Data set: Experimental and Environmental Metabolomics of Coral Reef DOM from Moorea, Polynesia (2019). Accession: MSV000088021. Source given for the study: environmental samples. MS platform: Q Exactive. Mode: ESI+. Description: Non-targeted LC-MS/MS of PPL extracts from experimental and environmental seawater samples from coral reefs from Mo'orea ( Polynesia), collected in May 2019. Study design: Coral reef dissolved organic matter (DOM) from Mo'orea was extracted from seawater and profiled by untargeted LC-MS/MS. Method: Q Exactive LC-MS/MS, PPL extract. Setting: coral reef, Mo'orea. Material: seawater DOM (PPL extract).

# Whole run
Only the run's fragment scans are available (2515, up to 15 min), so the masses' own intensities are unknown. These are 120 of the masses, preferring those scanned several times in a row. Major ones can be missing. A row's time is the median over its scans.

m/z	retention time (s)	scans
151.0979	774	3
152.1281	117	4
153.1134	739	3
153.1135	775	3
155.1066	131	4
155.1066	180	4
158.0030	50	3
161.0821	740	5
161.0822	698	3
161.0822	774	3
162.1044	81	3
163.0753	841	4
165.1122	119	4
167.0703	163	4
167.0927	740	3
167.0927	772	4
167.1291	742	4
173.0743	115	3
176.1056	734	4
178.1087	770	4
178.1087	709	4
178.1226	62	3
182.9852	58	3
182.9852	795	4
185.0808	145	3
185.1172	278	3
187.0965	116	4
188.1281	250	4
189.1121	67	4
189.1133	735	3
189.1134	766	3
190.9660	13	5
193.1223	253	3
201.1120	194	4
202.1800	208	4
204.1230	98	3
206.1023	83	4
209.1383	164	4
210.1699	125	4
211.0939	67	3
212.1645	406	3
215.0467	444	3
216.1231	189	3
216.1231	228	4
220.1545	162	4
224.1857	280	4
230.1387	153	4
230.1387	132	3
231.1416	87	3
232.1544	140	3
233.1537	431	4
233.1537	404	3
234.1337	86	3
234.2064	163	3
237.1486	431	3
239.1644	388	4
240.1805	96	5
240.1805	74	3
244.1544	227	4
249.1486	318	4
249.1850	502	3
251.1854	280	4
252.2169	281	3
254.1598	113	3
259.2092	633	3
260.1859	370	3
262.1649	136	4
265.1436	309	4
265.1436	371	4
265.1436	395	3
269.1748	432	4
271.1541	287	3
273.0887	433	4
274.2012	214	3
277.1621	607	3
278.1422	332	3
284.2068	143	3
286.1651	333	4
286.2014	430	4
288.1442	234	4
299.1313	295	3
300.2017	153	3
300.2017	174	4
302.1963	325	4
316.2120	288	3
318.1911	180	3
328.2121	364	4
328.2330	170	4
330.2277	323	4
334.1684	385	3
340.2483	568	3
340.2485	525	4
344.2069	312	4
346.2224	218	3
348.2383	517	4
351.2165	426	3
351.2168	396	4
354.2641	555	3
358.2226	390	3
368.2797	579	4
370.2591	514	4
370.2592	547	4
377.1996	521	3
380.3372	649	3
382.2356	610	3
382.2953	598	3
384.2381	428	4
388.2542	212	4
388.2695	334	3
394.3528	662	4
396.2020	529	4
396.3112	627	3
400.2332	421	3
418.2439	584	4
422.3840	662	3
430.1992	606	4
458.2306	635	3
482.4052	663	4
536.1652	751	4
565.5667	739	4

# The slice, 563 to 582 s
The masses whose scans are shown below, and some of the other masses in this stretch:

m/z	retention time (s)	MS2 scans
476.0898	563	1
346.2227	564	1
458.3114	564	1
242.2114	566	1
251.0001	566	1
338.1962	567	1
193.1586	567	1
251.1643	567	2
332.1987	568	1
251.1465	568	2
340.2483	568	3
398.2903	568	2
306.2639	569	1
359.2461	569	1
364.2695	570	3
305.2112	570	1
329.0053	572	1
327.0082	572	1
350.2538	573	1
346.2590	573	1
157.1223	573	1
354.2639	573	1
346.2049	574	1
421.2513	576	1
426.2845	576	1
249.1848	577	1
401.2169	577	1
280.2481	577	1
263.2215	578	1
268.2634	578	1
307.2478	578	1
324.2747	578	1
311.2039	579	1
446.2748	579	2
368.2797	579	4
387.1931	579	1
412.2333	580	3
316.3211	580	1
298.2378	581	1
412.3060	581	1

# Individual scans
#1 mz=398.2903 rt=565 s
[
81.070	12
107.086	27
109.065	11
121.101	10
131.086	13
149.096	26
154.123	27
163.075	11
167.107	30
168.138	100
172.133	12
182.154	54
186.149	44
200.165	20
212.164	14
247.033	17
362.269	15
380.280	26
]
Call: Likely formula C22H39NO5 ([M+H]+, ion C22H40NO5+). Estimated probability 0.85.
Peaks:
- m/z 81.070 C6H9+
- m/z 107.086 C8H11+
- m/z 109.065 C7H9O+
- m/z 131.086 C10H11+
- m/z 149.096 C10H13O+
- m/z 154.123 C9H16NO+
- m/z 163.075 C10H11O2+
- m/z 167.107 C10H15O2+
- m/z 168.138 C10H18NO+
- m/z 172.133 C9H18NO2+
- m/z 182.154 C11H20NO+
- m/z 186.149 C10H20NO2+
- m/z 200.165 C11H22NO2+
- m/z 212.164 C12H22NO2+
- m/z 362.269 C22H36NO3+ loss of 2 H2O
- m/z 380.280 C22H38NO4+ loss of H2O

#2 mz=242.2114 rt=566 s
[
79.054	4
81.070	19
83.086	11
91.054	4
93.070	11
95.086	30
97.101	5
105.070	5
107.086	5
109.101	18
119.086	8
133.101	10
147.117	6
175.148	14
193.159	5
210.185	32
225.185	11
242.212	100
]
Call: Composition C14H28NO2+; not identified further. Estimated probability 1.00.
Peaks:
- m/z 79.054 C6H7+
- m/z 81.070 C6H9+
- m/z 83.086 C6H11+
- m/z 91.054 C7H7+
- m/z 93.070 C7H9+
- m/z 95.086 C7H11+
- m/z 97.101 C7H13+
- m/z 105.070 C8H9+
- m/z 107.086 C8H11+
- m/z 109.101 C8H13+
- m/z 119.086 C9H11+
- m/z 147.117 C11H15+
- m/z 175.148 C13H19+
- m/z 193.159 C13H21O+
- m/z 210.185 C13H24NO+ loss of CH4O
- m/z 225.185 C14H25O2+ loss of NH3
- m/z 242.212 C14H28NO2+ (precursor)

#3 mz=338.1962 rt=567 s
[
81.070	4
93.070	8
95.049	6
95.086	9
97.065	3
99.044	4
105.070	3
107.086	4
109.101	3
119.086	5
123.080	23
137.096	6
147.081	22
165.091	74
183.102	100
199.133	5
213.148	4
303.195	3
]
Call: Composition C18H28NO5+; not identified further. Estimated probability 0.99.
Peaks:
- m/z 81.070 C6H9+
- m/z 93.070 C7H9+
- m/z 95.049 C6H7O+
- m/z 95.086 C7H11+
- m/z 99.044 C5H7O2+
- m/z 119.086 C9H11+
- m/z 137.096 C9H13O+
- m/z 147.081 C10H11O+
- m/z 165.091 C10H13O2+
- m/z 183.102 C10H15O3+
- m/z 199.133 C11H19O3+

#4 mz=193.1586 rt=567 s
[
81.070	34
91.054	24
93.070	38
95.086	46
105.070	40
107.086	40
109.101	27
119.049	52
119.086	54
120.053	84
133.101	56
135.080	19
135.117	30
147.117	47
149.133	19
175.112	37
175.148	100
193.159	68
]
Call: Composition C13H21O+; not identified further. May be an in-source fragment. Estimated probability 1.00.
Peaks:
- m/z 81.070 C6H9+
- m/z 91.054 C7H7+
- m/z 93.070 C7H9+
- m/z 95.086 C7H11+ loss of C6H10O
- m/z 105.070 C8H9+ loss of C5H12O
- m/z 107.086 C8H11+ loss of C5H10O
- m/z 109.101 C8H13+ loss of C5H8O
- m/z 119.086 C9H11+ loss of C4H10O
- m/z 135.080 C9H11O+ loss of C4H10
- m/z 135.117 C10H15+ loss of C3H6O
- m/z 147.117 C11H15+ loss of C2H6O
- m/z 149.133 C11H17+ loss of C2H4O
- m/z 175.148 C13H19+ loss of H2O
- m/z 193.159 C13H21O+ (precursor)

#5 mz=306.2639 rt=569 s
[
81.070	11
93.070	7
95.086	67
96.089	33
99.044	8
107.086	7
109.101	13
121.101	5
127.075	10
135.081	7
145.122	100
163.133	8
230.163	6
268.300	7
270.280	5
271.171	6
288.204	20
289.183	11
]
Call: Tentative composition C16H36NO4+. This scan alone may not settle the call. Estimated probability 0.74.
Peaks:
- m/z 81.070 C6H9+
- m/z 93.070 C7H9+
- m/z 95.086 C7H11+
- m/z 99.044 C5H7O2+
- m/z 107.086 C8H11+
- m/z 109.101 C8H13+
- m/z 127.075 C7H11O2+
- m/z 135.081 C9H11O+
- m/z 145.122 C8H17O2+
- m/z 163.133 C8H19O3+

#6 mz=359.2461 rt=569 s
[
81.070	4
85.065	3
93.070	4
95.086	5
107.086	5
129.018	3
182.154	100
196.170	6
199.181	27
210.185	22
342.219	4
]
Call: Small ions: 95.086 C7H11+. Tentative formulas, best first: C19H36ClN2O2+, score 0.11.

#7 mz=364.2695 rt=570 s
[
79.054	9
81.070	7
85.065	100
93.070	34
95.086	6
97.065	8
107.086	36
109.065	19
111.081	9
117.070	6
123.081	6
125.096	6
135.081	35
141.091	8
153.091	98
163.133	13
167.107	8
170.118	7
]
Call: Likely formula C18H34O6 ([M+NH4]+, ion C18H38NO6+). Estimated probability 0.94.
Peaks:
- m/z 79.054 C6H7+
- m/z 81.070 C6H9+
- m/z 85.065 C5H9O+
- m/z 93.070 C7H9+
- m/z 95.086 C7H11+
- m/z 97.065 C6H9O+
- m/z 107.086 C8H11+
- m/z 109.065 C7H9O+
- m/z 111.081 C7H11O+
- m/z 117.070 C9H9+
- m/z 125.096 C8H13O+
- m/z 135.081 C9H11O+
- m/z 141.091 C8H13O2+
- m/z 153.091 C9H13O2+
- m/z 163.133 C8H19O3+
- m/z 167.107 C10H15O2+
- m/z 170.118 C9H16NO2+

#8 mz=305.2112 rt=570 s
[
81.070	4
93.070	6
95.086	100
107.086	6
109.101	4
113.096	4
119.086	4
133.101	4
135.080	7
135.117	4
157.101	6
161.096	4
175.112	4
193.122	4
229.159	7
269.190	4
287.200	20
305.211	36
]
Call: Composition C19H29O3+; not identified further. Estimated probability 1.00.
Peaks:
- m/z 81.070 C6H9+
- m/z 93.070 C7H9+
- m/z 95.086 C7H11+
- m/z 107.086 C8H11+
- m/z 113.096 C7H13O+
- m/z 119.086 C9H11+
- m/z 135.080 C9H11O+
- m/z 157.101 C12H13+
- m/z 229.159 C16H21O+ loss of C3H8O2
- m/z 269.190 C19H25O+ loss of 2 H2O
- m/z 287.200 C19H27O2+ loss of H2O
- m/z 305.211 C19H29O3+ (precursor)

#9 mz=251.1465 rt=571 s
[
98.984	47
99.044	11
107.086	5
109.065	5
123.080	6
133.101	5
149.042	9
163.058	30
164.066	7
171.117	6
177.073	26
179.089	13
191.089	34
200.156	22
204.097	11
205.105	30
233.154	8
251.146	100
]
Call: Tentative composition C15H23OS+. This scan alone may not settle the call. Estimated probability 0.85.
Peaks:
- m/z 107.086 C8H11+
- m/z 109.065 C7H9O+
- m/z 149.042 C9H9S+
- m/z 163.058 C10H11S+ loss of C5H12O
- m/z 164.066 C10H12S+•
- m/z 171.117 C13H15+
- m/z 177.073 C11H13S+ loss of C4H10O
- m/z 179.089 C11H15S+ loss of C4H8O
- m/z 191.089 C12H15S+ loss of C3H8O
- m/z 200.156 C15H20+•
- m/z 204.097 C13H16S+•
- m/z 205.105 C13H17S+ loss of C2H6O
- m/z 251.146 C15H23OS+ (precursor)

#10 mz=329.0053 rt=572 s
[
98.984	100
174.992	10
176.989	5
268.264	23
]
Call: Tentative composition C9H19Cl3O4P+. The selected precursor is its M+2 isotope peak. Estimated probability 0.78.

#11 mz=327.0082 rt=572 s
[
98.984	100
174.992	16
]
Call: Tentative composition C9H19Cl3O4P+. Estimated probability 0.80.
Ranked candidates for C9H18Cl3O4P [M+H]+:
- Tris(2-chloropropyl) phosphate, CC(Cl)COP(=O)(OCC(C)Cl)OCC(C)Cl (0.39)
- Tris(1-chloro-2-propyl)phosphate, CC(CCl)OP(=O)(OC(C)CCl)OC(C)CCl (0.17)
- bis(1-chloropropan-2-yl) 2-chloropropyl phosphate, CC(Cl)COP(=O)(OC(C)CCl)OC(C)CCl (0.06)
- 1-chloropropan-2-yl bis(2-chloropropyl) phosphate, CC(Cl)COP(=O)(OCC(C)Cl)OC(C)CCl (0.04)
- Tris(3-chloropropyl) phosphate, O=P(OCCCCl)(OCCCCl)OCCCCl (0.04)
- none of these (0.30)

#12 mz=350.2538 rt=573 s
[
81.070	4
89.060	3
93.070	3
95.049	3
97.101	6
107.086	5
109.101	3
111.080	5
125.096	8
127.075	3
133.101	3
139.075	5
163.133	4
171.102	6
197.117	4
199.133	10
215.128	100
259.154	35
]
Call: Composition C17H36NO6+; not identified further. Much of the strong signal is not assigned to this ion.

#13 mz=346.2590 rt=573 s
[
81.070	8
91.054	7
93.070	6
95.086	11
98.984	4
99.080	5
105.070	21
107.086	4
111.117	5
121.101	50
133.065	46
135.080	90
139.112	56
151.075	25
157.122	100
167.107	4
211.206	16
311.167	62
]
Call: Tentative composition C18H36NO5+. Estimated probability 0.72.
Peaks:
- m/z 81.070 C6H9+
- m/z 91.054 C7H7+
- m/z 93.070 C7H9+
- m/z 95.086 C7H11+
- m/z 99.080 C6H11O+
- m/z 105.070 C8H9+
- m/z 111.117 C8H15+
- m/z 133.065 C9H9O+
- m/z 135.080 C9H11O+
- m/z 139.112 C9H15O+
- m/z 151.075 C9H11O2+
- m/z 157.122 C9H17O2+
- m/z 167.107 C10H15O2+
- m/z 211.206 C14H27O+

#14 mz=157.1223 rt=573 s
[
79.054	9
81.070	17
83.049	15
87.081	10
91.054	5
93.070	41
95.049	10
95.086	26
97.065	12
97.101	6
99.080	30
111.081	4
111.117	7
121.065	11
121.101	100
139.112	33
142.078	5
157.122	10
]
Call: Composition C9H17O2+; not identified further. Estimated probability 1.00.
Peaks:
- m/z 79.054 C6H7+
- m/z 81.070 C6H9+ loss of C3H8O2
- m/z 83.049 C5H7O+ loss of C4H10O
- m/z 87.081 C5H11O+ loss of C4H6O
- m/z 91.054 C7H7+
- m/z 93.070 C7H9+
- m/z 95.049 C6H7O+
- m/z 95.086 C7H11+ loss of C2H6O2
- m/z 97.065 C6H9O+ loss of C3H8O
- m/z 97.101 C7H13+ loss of C2H4O2
- m/z 99.080 C6H11O+ loss of C3H6O
- m/z 111.117 C8H15+ loss of CH2O2
- m/z 139.112 C9H15O+ loss of H2O
- m/z 157.122 C9H17O2+ (precursor)

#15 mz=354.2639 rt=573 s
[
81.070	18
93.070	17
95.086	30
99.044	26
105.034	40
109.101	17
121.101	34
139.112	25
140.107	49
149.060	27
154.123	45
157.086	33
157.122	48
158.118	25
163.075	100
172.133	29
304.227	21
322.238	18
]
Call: Composition C20H36NO4+; not identified further. Estimated probability 0.97.
Peaks:
- m/z 81.070 C6H9+
- m/z 93.070 C7H9+
- m/z 95.086 C7H11+
- m/z 99.044 C5H7O2+
- m/z 105.034 C7H5O+
- m/z 109.101 C8H13+
- m/z 139.112 C9H15O+
- m/z 149.060 C9H9O2+
- m/z 154.123 C9H16NO+
- m/z 157.086 C8H13O3+
- m/z 157.122 C9H17O2+
- m/z 158.118 C8H16NO2+
- m/z 163.075 C10H11O2+
- m/z 172.133 C9H18NO2+
- m/z 304.227 C19H30NO2+
- m/z 322.238 C19H32NO3+ loss of CH4O

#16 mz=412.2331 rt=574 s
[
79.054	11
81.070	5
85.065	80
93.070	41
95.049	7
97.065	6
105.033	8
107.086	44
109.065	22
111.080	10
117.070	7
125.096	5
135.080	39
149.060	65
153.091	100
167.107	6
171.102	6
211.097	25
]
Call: Likely formula C21H30O7 ([M+NH4]+, ion C21H34NO7+). Estimated probability 0.93.
Ranked candidates for C21H33NO7 [M+H]+:
- COC1COC(=O)CC=CC(C)C(OC)COC(=O)C(C)NC(=O)CC=CC1C (0.14)
- none of these (0.86)
Peaks:
- m/z 79.054 C6H7+
- m/z 81.070 C6H9+
- m/z 85.065 C5H9O+
- m/z 93.070 C7H9+
- m/z 95.049 C6H7O+
- m/z 97.065 C6H9O+
- m/z 105.033 C7H5O+
- m/z 107.086 C8H11+
- m/z 109.065 C7H9O+
- m/z 111.080 C7H11O+
- m/z 117.070 C9H9+
- m/z 125.096 C8H13O+
- m/z 135.080 C9H11O+
- m/z 149.060 C9H9O2+
- m/z 153.091 C9H13O2+
- m/z 167.107 C10H15O2+
- m/z 171.102 C9H15O3+
- m/z 211.097 C11H15O4+

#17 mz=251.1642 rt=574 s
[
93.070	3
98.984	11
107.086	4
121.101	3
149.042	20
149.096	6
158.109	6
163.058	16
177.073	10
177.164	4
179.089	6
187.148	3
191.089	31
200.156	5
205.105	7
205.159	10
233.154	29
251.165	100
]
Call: Tentative composition C15H23O3+.

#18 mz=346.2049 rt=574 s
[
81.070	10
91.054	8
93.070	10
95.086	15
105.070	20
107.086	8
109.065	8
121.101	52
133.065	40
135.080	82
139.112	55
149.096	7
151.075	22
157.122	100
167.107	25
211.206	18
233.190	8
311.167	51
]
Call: Tentative composition C17H32NO4S+. Estimated probability 0.51.
Peaks:
- m/z 81.070 C6H9+
- m/z 91.054 C7H7+
- m/z 93.070 C7H9+
- m/z 95.086 C7H11+
- m/z 105.070 C8H9+
- m/z 107.086 C8H11+
- m/z 109.065 C7H9O+
- m/z 133.065 C9H9O+
- m/z 135.080 C9H11O+
- m/z 139.112 C9H15O+
- m/z 149.096 C10H13O+
- m/z 151.075 C9H11O2+
- m/z 157.122 C9H17O2+
- m/z 167.107 C10H15O2+
- m/z 211.206 C14H27O+
- m/z 233.190 C16H25O+
- m/z 311.167 C17H27O3S+ loss of H2O + NH3

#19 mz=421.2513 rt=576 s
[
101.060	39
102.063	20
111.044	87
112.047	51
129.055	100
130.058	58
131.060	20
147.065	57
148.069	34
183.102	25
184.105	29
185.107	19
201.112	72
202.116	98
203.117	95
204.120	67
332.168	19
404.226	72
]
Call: Likely magnesium adduct ion: MgC18H39NO8+. Estimated probability 0.69.

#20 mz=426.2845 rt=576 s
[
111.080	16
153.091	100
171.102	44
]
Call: Likely formula C23H36O6 ([M+NH4]+, ion C23H40NO6+). Estimated probability 0.93.
Peaks:
- m/z 111.080 C7H11O+
- m/z 153.091 C9H13O2+
- m/z 171.102 C9H15O3+

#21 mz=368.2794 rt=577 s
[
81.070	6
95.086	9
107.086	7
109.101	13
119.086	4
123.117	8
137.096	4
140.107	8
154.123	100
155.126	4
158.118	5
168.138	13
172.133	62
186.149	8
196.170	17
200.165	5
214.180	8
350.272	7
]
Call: Composition C21H38NO4+; not identified further. Estimated probability 0.99.
Peaks:
- m/z 81.070 C6H9+
- m/z 95.086 C7H11+
- m/z 107.086 C8H11+
- m/z 109.101 C8H13+
- m/z 119.086 C9H11+
- m/z 123.117 C9H15+
- m/z 140.107 C8H14NO+
- m/z 154.123 C9H16NO+
- m/z 158.118 C8H16NO2+
- m/z 168.138 C10H18NO+
- m/z 172.133 C9H18NO2+
- m/z 186.149 C10H20NO2+
- m/z 196.170 C12H22NO+
- m/z 200.165 C11H22NO2+
- m/z 214.180 C12H24NO2+

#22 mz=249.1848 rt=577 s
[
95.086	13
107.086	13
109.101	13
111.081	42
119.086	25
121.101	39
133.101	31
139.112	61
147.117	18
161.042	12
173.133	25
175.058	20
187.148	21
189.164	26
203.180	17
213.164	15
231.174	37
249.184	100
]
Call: Likely formula C16H24O2 ([M+H]+, ion C16H25O2+). Estimated probability 0.95.
Peaks:
- m/z 95.086 C7H11+
- m/z 107.086 C8H11+
- m/z 109.101 C8H13+
- m/z 111.081 C7H11O+
- m/z 119.086 C9H11+
- m/z 139.112 C9H15O+
- m/z 147.117 C11H15+
- m/z 173.133 C13H17+ loss of C3H8O2
- m/z 187.148 C14H19+ loss of C2H6O2
- m/z 189.164 C14H21+ loss of C2H4O2
- m/z 203.180 C15H23+ loss of CH2O2
- m/z 213.164 C16H21+ loss of 2 H2O
- m/z 231.174 C16H23O+ loss of H2O
- m/z 249.184 C16H25O2+ (precursor)

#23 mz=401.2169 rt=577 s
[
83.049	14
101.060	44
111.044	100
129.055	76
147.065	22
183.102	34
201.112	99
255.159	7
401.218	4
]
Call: Composition C20H33O8+; not identified further. Estimated probability 1.00. Class: Carboxylic acids and derivatives.
Peaks:
- m/z 83.049 C5H7O+
- m/z 101.060 C5H9O2+
- m/z 111.044 C6H7O2+
- m/z 129.055 C6H9O3+
- m/z 147.065 C6H11O4+
- m/z 183.102 C10H15O3+
- m/z 201.112 C10H17O4+
- m/z 255.159 C14H23O4+
- m/z 401.218 C20H33O8+ (precursor)

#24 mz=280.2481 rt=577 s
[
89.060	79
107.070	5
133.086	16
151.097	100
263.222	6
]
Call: Likely formula C14H30O4 ([M+NH4]+, ion C14H34NO4+). Estimated probability 0.99. Class: Organooxygen compounds.
Ranked candidates for C14H30O4 [M+NH4]+:
- 2-[2-(2-octoxyethoxy)ethoxy]ethanol, CCCCCCCCOCCOCCOCCO (0.43)
- none of these (0.57)
Peaks:
- m/z 107.070 C4H11O3+
- m/z 151.097 C6H15O4+
- m/z 263.222 C14H31O4+ loss of NH3

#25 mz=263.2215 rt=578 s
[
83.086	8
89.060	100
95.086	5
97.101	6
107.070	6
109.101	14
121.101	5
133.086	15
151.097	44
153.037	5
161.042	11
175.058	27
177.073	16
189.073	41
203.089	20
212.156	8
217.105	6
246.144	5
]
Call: Comes out with scan 24, and the two masses fit one molecule, C14H30O4, as [M+NH4]+ there and [M+H]+ here. [M+H]+ of C14H30O4; a weak lead is 2-[2-(2-octoxyethoxy)ethoxy]ethanol, CCCCCCCCOCCOCCOCCO or something close to it. Estimated probability 0.50. Class: Organooxygen compounds.
Ranked candidates for C14H30O4 [M+H]+:
- 2-[2-(2-octoxyethoxy)ethoxy]ethanol, CCCCCCCCOCCOCCOCCO (0.14)
- none of these (0.86)
Peaks:
- m/z 83.086 C6H11+
- m/z 95.086 C7H11+
- m/z 97.101 C7H13+
- m/z 107.070 C4H11O3+
- m/z 109.101 C8H13+
- m/z 151.097 C6H15O4+

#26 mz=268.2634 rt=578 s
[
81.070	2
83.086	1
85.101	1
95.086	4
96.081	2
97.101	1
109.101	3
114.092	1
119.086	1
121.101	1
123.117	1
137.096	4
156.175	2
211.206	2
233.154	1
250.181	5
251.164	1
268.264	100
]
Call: Composition C17H34NO+; not identified further. This scan alone may not settle the call. Estimated probability 0.98.
Peaks:
- m/z 81.070 C6H9+
- m/z 83.086 C6H11+
- m/z 85.101 C6H13+
- m/z 95.086 C7H11+
- m/z 96.081 C6H10N+
- m/z 97.101 C7H13+
- m/z 109.101 C8H13+
- m/z 114.092 C6H12NO+
- m/z 119.086 C9H11+
- m/z 123.117 C9H15+
- m/z 137.096 C9H13O+
- m/z 156.175 C10H22N+
- m/z 211.206 C14H27O+ loss of C3H7N
- m/z 268.264 C17H34NO+ (precursor)

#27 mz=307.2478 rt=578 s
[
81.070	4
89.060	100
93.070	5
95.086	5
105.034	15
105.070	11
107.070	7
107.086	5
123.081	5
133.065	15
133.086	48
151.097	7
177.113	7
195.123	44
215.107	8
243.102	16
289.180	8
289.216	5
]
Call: Likely formula C16H34O5 ([M+H]+, ion C16H35O5+). Estimated probability 0.98. Class: Organooxygen compounds.
Ranked candidates for C16H34O5 [M+H]+:
- CCCCCCCCOCCOCCOCCOCCO (0.28)
- none of these (0.72)
Peaks:
- m/z 81.070 C6H9+
- m/z 89.060 C4H9O2+
- m/z 93.070 C7H9+
- m/z 95.086 C7H11+
- m/z 105.070 C8H9+
- m/z 107.070 C4H11O3+
- m/z 107.086 C8H11+
- m/z 151.097 C6H15O4+
- m/z 177.113 C8H17O4+
- m/z 195.123 C8H19O5+

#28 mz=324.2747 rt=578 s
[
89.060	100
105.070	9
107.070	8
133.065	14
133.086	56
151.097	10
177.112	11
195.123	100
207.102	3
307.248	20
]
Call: Comes out with scan 27, and the two masses fit one molecule, C16H34O5, as [M+H]+ there and [M+NH4]+ here. Going by this scan only: Neutral losses: NH3 to 307.248. Small ions: 151.097 C6H15O4+, 107.070 C4H11O3+, 105.070 C8H9+, 89.060 C4H9O2+.

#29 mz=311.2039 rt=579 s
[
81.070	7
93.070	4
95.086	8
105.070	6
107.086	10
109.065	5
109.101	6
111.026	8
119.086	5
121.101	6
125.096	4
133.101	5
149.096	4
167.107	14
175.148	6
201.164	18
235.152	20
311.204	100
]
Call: Small ions: 167.107 C10H15O2+, 149.096 C10H13O+, 125.096 C8H13O+, 119.086 C9H11+, 109.101 C8H13+, 109.065 C7H9O+, 107.086 C8H11+, 105.070 C8H9+, 95.086 C7H11+, 93.070 C7H9+, 81.070 C6H9+.

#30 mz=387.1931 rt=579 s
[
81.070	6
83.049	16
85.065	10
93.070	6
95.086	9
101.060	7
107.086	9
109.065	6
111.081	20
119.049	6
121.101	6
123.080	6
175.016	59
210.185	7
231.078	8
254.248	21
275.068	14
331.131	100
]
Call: Tentative composition C21H27N2O5+.

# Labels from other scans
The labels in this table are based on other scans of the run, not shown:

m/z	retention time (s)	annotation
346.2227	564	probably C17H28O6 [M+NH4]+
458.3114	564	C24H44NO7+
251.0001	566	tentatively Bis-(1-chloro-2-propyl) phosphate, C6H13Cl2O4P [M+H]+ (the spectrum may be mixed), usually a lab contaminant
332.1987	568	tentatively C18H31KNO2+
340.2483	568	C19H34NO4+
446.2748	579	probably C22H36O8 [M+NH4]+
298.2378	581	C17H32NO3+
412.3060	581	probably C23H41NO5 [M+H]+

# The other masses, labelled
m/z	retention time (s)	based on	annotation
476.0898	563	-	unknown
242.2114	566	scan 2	C14H28NO2+
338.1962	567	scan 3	C18H28NO5+
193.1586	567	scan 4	C13H21O+
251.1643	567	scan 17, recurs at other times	tentatively C15H23O3+ (perhaps background, or a peak's tail)
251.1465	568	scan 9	tentatively C15H23OS+
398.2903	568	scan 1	probably C22H39NO5 [M+H]+
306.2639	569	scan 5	tentatively C16H36NO4+
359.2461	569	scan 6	unknown
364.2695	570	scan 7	probably C18H34O6 [M+NH4]+
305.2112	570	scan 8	C19H29O3+
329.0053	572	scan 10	perhaps an isotope peak of C9H19Cl3O4P+
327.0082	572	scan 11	tentatively C9H19Cl3O4P+
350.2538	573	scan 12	probably C17H36NO6+ (the spectrum may be mixed)
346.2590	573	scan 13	tentatively C18H36NO5+
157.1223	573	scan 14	C9H17O2+
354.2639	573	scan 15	C20H36NO4+
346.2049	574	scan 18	tentatively C17H32NO4S+
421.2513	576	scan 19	probably a magnesium adduct ion
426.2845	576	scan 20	probably C23H36O6 [M+NH4]+
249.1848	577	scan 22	probably C16H24O2 [M+H]+
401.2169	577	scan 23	C20H33O8+
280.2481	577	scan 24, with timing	probably [M+NH4]+ of the molecule that gives 263.2215 (tentatively 2-[2-(2-octoxyethoxy)ethoxy]ethanol or an isomer), usually a lab contaminant
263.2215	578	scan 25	tentatively 2-[2-(2-octoxyethoxy)ethoxy]ethanol or an isomer, C14H30O4 [M+H]+, usually a lab contaminant
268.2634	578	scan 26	probably C17H34NO+
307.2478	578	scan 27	probably C16H34O5 [M+H]+
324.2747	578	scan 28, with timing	probably [M+NH4]+ of the molecule that gives 307.2478 (C16H34O5)
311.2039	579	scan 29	unknown
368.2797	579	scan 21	C21H38NO4+
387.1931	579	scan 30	tentatively C21H27N2O5+
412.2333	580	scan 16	probably C21H30O7 [M+NH4]+
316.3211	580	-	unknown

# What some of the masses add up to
- At 578 s, 2 masses probably come from one molecule, tentatively 2-[2-(2-octoxyethoxy)ethoxy]ethanol or an isomer (C14H30O4), usually a lab contaminant: 263.2215 [M+H]+ and 280.2481 [M+NH4]+.
- At 578 s, 2 masses probably come from one molecule, C16H34O5: 307.2478 [M+H]+ and 324.2747 [M+NH4]+.